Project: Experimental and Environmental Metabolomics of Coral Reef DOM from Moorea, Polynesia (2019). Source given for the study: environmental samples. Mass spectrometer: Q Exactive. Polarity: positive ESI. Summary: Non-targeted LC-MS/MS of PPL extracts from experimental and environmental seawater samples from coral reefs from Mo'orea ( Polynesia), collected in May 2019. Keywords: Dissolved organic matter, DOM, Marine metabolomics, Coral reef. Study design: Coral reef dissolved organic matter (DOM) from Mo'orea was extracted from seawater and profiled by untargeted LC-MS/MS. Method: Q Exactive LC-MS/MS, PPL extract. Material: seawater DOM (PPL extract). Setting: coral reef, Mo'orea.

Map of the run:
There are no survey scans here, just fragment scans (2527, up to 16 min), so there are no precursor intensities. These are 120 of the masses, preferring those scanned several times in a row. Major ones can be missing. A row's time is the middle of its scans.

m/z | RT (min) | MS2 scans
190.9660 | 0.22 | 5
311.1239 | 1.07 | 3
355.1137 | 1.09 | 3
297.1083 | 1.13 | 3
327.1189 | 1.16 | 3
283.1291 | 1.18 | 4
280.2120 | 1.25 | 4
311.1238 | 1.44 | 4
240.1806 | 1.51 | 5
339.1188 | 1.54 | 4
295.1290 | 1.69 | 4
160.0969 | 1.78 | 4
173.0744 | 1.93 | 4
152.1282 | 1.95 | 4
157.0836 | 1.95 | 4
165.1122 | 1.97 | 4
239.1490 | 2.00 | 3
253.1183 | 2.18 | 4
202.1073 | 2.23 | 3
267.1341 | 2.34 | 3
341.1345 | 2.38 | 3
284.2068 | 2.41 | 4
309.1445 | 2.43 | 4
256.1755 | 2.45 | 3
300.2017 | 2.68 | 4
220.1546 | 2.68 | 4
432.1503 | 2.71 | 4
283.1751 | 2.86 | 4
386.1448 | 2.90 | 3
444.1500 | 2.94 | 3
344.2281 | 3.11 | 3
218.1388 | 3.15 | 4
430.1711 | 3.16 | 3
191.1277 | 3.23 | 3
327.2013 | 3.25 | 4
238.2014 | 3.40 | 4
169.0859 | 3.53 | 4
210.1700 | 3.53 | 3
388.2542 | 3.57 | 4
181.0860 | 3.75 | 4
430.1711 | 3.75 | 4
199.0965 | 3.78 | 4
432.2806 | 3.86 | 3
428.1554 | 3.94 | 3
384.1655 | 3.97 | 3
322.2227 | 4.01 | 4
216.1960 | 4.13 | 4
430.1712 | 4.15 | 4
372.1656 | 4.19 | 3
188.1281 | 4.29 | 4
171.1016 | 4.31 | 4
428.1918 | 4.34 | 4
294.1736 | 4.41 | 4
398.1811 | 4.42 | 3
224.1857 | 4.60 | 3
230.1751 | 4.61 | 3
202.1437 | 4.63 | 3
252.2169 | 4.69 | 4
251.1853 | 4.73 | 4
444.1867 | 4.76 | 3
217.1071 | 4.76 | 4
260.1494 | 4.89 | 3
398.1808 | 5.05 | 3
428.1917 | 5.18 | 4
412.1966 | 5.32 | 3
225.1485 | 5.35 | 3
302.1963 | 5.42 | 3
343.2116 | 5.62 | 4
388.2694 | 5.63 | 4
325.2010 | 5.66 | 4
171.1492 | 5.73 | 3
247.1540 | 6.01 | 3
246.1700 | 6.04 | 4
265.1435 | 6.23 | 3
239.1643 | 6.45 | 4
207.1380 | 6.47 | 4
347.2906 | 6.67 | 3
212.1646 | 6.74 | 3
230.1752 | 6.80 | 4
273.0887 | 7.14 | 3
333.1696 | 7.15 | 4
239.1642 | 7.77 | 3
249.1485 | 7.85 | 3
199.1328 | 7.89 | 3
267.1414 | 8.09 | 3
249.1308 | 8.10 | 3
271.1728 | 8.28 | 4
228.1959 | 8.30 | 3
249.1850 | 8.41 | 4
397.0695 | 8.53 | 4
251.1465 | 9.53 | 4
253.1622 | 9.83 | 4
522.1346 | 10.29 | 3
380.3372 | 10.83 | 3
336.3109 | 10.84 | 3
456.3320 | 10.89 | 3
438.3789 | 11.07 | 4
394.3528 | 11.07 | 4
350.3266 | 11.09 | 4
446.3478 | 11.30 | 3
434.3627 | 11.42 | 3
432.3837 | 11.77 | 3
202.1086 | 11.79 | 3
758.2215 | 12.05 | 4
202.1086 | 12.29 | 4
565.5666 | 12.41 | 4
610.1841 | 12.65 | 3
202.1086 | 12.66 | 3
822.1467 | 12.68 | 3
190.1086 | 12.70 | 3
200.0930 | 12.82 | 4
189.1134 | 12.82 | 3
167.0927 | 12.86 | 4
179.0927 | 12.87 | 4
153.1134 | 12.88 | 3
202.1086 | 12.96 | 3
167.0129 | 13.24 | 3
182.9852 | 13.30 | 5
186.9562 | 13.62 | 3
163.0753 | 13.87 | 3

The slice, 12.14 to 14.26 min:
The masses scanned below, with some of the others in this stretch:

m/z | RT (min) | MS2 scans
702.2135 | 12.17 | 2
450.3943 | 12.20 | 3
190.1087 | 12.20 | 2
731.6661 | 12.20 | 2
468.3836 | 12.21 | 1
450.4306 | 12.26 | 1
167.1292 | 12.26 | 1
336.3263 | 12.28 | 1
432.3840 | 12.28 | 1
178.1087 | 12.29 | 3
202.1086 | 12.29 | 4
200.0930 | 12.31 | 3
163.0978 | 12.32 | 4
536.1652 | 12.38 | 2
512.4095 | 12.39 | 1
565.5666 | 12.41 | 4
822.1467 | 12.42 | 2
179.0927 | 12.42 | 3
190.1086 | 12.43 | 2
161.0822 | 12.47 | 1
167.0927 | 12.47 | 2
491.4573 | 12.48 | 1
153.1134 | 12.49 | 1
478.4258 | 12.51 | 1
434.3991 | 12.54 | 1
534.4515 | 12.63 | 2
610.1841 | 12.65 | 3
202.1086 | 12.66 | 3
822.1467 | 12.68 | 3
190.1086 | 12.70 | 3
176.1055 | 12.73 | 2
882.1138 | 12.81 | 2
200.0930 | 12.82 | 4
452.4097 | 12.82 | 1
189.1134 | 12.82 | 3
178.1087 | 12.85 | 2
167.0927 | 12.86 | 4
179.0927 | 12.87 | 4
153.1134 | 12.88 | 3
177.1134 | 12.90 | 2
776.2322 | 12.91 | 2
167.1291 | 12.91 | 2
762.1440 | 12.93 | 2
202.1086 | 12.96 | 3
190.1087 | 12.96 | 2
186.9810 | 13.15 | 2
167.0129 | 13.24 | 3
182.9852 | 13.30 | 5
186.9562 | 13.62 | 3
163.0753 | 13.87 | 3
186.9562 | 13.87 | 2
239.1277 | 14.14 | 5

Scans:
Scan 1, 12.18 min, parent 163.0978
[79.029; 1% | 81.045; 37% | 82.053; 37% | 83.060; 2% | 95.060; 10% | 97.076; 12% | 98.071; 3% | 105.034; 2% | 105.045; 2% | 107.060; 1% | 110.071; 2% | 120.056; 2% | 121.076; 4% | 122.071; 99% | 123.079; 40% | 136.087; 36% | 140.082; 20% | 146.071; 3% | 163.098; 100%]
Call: The ion is C8H11N4+. Estimated probability 1.00.
Peak formulas, by exact mass: 81.045: C4H5N2+; 95.060: C5H7N2+; 97.076: C5H9N2+; 121.076: C7H9N2+; 122.071: C6H8N3+; 123.079: C6H9N3+•; 136.087: C7H10N3+; 163.098: C8H11N4+ (precursor)

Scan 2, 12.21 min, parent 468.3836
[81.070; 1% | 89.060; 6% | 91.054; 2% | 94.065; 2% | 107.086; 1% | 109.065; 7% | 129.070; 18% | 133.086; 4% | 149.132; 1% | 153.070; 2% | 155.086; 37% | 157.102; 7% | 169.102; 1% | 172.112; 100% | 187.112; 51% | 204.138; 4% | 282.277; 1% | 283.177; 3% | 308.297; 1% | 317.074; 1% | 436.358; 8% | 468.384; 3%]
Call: The ion is C31H50NO2+. Estimated probability 0.95.
Peak formulas, by exact mass: 109.065: C7H9O+; 129.070: C10H9+; 155.086: C12H11+; 157.102: C12H13+; 172.112: C12H14N+; 187.112: C13H15O+; 204.138: C13H18NO+; 436.358: C30H46NO+; 468.384: C31H50NO2+ (precursor)

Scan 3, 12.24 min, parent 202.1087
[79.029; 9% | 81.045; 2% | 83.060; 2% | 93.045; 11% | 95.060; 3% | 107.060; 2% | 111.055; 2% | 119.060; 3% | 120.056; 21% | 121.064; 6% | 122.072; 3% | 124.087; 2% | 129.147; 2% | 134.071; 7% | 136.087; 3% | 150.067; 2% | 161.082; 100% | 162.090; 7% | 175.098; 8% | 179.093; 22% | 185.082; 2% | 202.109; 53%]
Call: The ion is C10H12N5+. Estimated probability 0.99.
Peak formulas, by exact mass: 79.029: C4H3N2+; 93.045: C5H5N2+; 120.056: C6H6N3+; 134.071: C7H8N3+; 161.082: C8H9N4+; 175.098: C9H11N4+; 202.109: C10H12N5+ (precursor)

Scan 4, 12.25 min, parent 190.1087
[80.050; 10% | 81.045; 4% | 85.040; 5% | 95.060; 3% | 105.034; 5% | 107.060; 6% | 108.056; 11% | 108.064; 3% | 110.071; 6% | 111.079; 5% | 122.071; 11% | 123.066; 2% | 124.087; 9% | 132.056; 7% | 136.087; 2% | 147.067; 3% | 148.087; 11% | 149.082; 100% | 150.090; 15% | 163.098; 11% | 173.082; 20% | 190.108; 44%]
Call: The ion is C9H12N5+. Estimated probability 0.99.
Peak formulas, by exact mass: 80.050: C5H6N+; 81.045: C4H5N2+; 107.060: C6H7N2+; 108.056: C5H6N3+; 110.071: C5H8N3+; 122.071: C6H8N3+; 124.087: C6H10N3+; 132.056: C7H6N3+; 148.087: C8H10N3+; 149.082: C7H9N4+; 150.090: C7H10N4+•; 163.098: C8H11N4+; 173.082: C9H9N4+; 190.108: C9H12N5+ (precursor)

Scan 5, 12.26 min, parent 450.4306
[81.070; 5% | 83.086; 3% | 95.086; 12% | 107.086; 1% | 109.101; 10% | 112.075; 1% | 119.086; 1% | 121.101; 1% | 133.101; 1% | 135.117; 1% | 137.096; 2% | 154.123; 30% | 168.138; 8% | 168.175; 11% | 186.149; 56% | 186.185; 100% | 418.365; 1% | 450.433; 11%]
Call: The ion is C29H56NO2+. Estimated probability 0.93.
Peak formulas, by exact mass: 81.070: C6H9+; 95.086: C7H11+; 109.101: C8H13+; 154.123: C9H16NO+; 168.138: C10H18NO+; 168.175: C11H22N+; 186.149: C10H20NO2+; 186.185: C11H24NO+; 450.433: C29H56NO2+ (precursor)

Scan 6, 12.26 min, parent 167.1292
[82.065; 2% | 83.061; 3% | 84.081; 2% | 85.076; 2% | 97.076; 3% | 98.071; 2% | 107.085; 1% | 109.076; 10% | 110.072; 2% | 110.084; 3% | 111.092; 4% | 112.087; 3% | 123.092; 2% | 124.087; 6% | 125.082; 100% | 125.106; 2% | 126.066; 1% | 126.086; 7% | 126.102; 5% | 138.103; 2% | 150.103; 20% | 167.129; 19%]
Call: C8H15N4+; most likely C8H14N4 as [M+H]+. No structure assigned. Estimated probability 0.89.
Peak formulas, by exact mass: 109.076: C6H9N2+; 124.087: C6H10N3+; 125.082: C5H9N4+; 126.102: C6H12N3+; 150.103: C8H12N3+; 167.129: C8H15N4+ (precursor)

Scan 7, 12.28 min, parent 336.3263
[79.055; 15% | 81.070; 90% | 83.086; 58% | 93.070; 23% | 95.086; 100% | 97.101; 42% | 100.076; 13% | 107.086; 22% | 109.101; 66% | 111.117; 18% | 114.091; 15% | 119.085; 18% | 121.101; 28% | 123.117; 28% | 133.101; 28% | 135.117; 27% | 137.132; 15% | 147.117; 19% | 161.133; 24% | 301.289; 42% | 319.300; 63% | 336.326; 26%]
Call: C22H42NO+; most likely C22H41NO as [M+H]+. No structure assigned. Estimated probability 0.95.
Peak formulas, by exact mass: 79.055: C6H7+; 81.070: C6H9+; 83.086: C6H11+; 93.070: C7H9+; 95.086: C7H11+; 97.101: C7H13+; 100.076: C5H10NO+; 107.086: C8H11+; 109.101: C8H13+; 111.117: C8H15+; 114.091: C6H12NO+; 119.085: C9H11+; 121.101: C9H13+; 123.117: C9H15+; 133.101: C10H13+; 135.117: C10H15+; 137.132: C10H17+; 147.117: C11H15+; 161.133: C12H17+; 301.289: C22H37+; 319.300: C22H39O+; 336.326: C22H42NO+ (precursor)

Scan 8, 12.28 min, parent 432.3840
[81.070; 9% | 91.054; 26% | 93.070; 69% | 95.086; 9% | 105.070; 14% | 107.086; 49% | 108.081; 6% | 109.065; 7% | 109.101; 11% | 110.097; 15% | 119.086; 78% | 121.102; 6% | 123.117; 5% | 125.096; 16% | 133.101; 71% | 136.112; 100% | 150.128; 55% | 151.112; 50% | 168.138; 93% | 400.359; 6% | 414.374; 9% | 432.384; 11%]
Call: C28H50NO2+; most likely C28H49NO2 as [M+H]+. No structure assigned. Estimated probability 0.71.
Peak formulas, by exact mass: 81.070: C6H9+; 91.054: C7H7+; 93.070: C7H9+; 95.086: C7H11+; 105.070: C8H9+; 107.086: C8H11+; 108.081: C7H10N+; 109.065: C7H9O+; 109.101: C8H13+; 110.097: C7H12N+; 119.086: C9H11+; 121.102: C9H13+; 123.117: C9H15+; 125.096: C8H13O+; 133.101: C10H13+; 136.112: C9H14N+; 150.128: C10H16N+; 151.112: C10H15O+; 168.138: C10H18NO+; 414.374: C28H48NO+; 432.384: C28H50NO2+ (precursor)

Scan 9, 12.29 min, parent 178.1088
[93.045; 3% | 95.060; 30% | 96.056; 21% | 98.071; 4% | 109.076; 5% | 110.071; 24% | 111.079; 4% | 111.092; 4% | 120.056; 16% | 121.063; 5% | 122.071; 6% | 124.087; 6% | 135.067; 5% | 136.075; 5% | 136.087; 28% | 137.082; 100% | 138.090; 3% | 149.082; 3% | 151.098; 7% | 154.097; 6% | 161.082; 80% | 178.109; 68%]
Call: The ion is C8H12N5+. Estimated probability 1.00.
Peak formulas, by exact mass: 95.060: C5H7N2+; 96.056: C4H6N3+; 109.076: C6H9N2+; 110.071: C5H8N3+; 120.056: C6H6N3+; 122.071: C6H8N3+; 124.087: C6H10N3+; 135.067: C6H7N4+; 136.087: C7H10N3+; 137.082: C6H9N4+; 151.098: C7H11N4+; 161.082: C8H9N4+; 178.109: C8H12N5+ (precursor)

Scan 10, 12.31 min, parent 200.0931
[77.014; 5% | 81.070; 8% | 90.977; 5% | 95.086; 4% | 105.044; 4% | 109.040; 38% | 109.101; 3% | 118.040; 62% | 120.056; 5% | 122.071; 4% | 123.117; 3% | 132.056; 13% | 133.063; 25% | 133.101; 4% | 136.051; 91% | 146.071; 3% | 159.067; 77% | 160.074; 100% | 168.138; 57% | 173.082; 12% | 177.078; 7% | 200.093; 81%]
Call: The ion is C10H10N5+. Estimated probability 0.93.
Peak formulas, by exact mass: 77.014: C4HN2+; 105.044: C6H5N2+; 118.040: C6H4N3+; 120.056: C6H6N3+; 132.056: C7H6N3+; 133.063: C7H7N3+•; 159.067: C8H7N4+; 160.074: C8H8N4+•; 173.082: C9H9N4+; 200.093: C10H10N5+ (precursor)

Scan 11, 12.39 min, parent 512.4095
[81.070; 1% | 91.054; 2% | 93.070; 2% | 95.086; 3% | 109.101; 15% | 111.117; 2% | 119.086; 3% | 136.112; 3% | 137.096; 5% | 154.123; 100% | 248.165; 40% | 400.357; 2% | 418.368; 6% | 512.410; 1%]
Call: The ion is C33H54NO3+. Estimated probability 0.99.
Peak formulas, by exact mass: 109.101: C8H13+; 137.096: C9H13O+; 154.123: C9H16NO+; 248.165: C15H22NO2+; 418.368: C27H48NO2+; 512.410: C33H54NO3+ (precursor)

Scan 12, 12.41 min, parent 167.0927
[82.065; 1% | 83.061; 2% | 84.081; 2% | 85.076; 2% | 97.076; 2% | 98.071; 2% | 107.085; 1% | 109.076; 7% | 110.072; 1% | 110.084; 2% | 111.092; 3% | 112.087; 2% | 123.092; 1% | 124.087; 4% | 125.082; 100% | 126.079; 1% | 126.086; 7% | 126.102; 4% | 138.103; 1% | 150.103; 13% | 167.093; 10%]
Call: C7H11N4O+; most likely C7H10N4O as [M+H]+. No structure assigned. Estimated probability 0.94. Likely class: Organonitrogen compounds.
Peak formulas, by exact mass: 109.076: C6H9N2+; 124.087: C6H10N3+; 125.082: C5H9N4+; 167.093: C7H11N4O+ (precursor)
Chance of each structure for C7H10N4O [M+H]+: CC(=O)Nc1nc(C)nc(C)n1 (in silico): 0.06; CC(=O)Nc1nnc(C)c(C)n1 (in silico): 0.05; N-[6-(methylamino)pyrimidin-4-yl]acetamide, CNc1cc(NC(C)=O)ncn1: 0.04; something else: 0.85

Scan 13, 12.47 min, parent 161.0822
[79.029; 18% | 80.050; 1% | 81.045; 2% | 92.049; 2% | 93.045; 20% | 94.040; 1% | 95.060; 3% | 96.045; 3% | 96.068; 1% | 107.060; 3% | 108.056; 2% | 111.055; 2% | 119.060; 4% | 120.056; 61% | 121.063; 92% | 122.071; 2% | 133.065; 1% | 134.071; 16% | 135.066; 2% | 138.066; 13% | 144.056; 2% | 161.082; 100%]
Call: The ion is C8H9N4+. Estimated probability 1.00.
Peak formulas, by exact mass: 79.029: C4H3N2+; 93.045: C5H5N2+; 120.056: C6H6N3+; 121.063: C6H7N3+•; 134.071: C7H8N3+; 161.082: C8H9N4+ (precursor)

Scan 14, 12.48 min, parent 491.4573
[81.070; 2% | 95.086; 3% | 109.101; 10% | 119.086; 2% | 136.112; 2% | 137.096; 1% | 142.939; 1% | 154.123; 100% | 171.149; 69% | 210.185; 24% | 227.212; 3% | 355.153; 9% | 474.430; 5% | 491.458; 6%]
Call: The ion is C31H59N2O2+. Estimated probability 0.94.
Peak formulas, by exact mass: 109.101: C8H13+; 154.123: C9H16NO+; 171.149: C9H19N2O+; 210.185: C13H24NO+; 474.430: C31H56NO2+; 491.458: C31H59N2O2+ (precursor)

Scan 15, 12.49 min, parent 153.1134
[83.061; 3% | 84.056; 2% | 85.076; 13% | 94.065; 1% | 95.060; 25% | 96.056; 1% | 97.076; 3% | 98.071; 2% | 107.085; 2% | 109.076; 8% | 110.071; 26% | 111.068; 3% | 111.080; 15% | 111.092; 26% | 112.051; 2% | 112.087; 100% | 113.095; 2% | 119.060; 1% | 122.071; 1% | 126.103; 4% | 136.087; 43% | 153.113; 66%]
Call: The ion is C7H13N4+. Estimated probability 1.00.
Peak formulas, by exact mass: 85.076: C4H9N2+; 95.060: C5H7N2+; 109.076: C6H9N2+; 110.071: C5H8N3+; 111.092: C6H11N2+; 112.087: C5H10N3+; 126.103: C6H12N3+; 136.087: C7H10N3+; 153.113: C7H13N4+ (precursor)

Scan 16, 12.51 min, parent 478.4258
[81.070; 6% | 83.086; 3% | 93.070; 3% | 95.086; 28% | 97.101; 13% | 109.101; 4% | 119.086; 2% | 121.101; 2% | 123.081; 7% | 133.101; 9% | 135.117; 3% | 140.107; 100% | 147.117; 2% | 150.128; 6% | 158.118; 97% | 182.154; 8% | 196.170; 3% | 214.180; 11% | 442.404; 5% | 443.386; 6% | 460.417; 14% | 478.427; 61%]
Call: C30H56NO3+; most likely C30H55NO3 as [M+H]+. No structure assigned. Estimated probability 0.77.
Peak formulas, by exact mass: 81.070: C6H9+; 95.086: C7H11+; 97.101: C7H13+; 109.101: C8H13+; 123.081: C8H11O+; 133.101: C10H13+; 140.107: C8H14NO+; 150.128: C10H16N+; 158.118: C8H16NO2+; 182.154: C11H20NO+; 214.180: C12H24NO2+; 442.404: C30H52NO+; 478.427: C30H56NO3+ (precursor)

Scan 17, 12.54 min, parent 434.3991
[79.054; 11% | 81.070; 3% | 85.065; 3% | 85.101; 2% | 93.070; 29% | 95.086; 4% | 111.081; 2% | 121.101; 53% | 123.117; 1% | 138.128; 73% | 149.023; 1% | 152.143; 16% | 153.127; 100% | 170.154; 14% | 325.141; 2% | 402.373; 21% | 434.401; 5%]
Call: C28H52NO2+; most likely C28H51NO2 as [M+H]+. No structure assigned. Estimated probability 0.78.
Peak formulas, by exact mass: 79.054: C6H7+; 93.070: C7H9+; 95.086: C7H11+; 121.101: C9H13+; 138.128: C9H16N+; 152.143: C10H18N+; 153.127: C10H17O+; 170.154: C10H20NO+; 402.373: C27H48NO+; 434.401: C28H52NO2+ (precursor)

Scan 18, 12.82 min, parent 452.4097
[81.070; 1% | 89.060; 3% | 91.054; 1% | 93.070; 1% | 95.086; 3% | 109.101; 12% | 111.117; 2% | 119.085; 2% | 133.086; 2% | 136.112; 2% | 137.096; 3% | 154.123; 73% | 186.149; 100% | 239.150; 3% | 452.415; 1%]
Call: The ion is C28H54NO3+. Estimated probability 1.00.
Peak formulas, by exact mass: 109.101: C8H13+; 154.123: C9H16NO+; 186.149: C10H20NO2+; 452.415: C28H54NO3+ (precursor)

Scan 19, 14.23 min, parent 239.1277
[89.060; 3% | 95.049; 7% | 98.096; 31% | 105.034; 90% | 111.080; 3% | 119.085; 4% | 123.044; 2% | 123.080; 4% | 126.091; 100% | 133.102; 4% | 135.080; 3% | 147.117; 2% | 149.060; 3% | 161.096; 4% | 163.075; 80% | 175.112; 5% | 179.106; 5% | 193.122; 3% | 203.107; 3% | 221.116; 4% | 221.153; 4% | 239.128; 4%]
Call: C13H19O4+; most likely C13H18O4 as [M+H]+. No structure assigned. Estimated probability 0.91. Likely class: Benzene and substituted derivatives.
Peak formulas, by exact mass: 95.049: C6H7O+; 105.034: C7H5O+; 163.075: C10H11O2+; 175.112: C12H15O+; 179.106: C11H15O2+; 239.128: C13H19O4+ (precursor)
Chance of each structure for C13H18O4 [M+H]+: 1-(2-hydroxypropoxy)propan-2-yl benzoate, CC(O)COCC(C)OC(=O)c1ccccc1: 0.15; something else: 0.85

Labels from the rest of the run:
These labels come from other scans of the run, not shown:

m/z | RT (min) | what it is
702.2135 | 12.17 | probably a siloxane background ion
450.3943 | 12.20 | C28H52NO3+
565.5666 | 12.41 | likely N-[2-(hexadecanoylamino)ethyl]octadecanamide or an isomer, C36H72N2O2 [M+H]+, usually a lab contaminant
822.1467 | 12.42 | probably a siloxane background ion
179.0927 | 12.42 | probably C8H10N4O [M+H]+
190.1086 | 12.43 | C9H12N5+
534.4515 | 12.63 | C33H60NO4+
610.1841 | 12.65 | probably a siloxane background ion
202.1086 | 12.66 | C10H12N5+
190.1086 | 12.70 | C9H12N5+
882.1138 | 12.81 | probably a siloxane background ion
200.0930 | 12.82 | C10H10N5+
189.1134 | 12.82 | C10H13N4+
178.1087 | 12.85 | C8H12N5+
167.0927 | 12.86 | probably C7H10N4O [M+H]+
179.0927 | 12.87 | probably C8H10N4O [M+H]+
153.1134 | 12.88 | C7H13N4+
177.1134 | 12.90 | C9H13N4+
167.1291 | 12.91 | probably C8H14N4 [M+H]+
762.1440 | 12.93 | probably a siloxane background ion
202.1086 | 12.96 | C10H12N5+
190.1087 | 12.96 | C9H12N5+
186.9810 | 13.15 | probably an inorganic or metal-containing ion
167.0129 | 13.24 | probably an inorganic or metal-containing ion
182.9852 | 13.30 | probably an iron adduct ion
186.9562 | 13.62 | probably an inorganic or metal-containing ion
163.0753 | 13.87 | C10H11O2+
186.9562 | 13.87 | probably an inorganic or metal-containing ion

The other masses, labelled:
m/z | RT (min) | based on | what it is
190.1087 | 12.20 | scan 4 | C9H12N5+
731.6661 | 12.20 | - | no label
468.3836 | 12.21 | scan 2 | C31H50NO2+
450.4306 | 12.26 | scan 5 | C29H56NO2+
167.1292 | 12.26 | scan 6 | probably C8H14N4 [M+H]+
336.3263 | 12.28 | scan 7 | probably C22H41NO [M+H]+
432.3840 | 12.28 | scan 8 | probably C28H49NO2 [M+H]+
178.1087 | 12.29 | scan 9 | C8H12N5+
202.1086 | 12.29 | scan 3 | C10H12N5+
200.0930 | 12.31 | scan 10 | C10H10N5+
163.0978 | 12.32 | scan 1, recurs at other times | C8H11N4+ (perhaps background, or a peak's tail)
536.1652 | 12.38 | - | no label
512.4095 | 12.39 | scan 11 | C33H54NO3+
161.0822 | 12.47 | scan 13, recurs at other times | C8H9N4+ (perhaps background, or a peak's tail)
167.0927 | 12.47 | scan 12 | probably C7H10N4O [M+H]+
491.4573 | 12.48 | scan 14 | C31H59N2O2+
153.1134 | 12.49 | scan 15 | C7H13N4+
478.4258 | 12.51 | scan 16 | probably C30H55NO3 [M+H]+
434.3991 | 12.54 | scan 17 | probably C28H51NO2 [M+H]+
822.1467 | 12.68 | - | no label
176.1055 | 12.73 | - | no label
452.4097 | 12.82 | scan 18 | C28H54NO3+
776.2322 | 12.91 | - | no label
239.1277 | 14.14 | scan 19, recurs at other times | probably C13H18O4 [M+H]+ (perhaps background, or a peak's tail)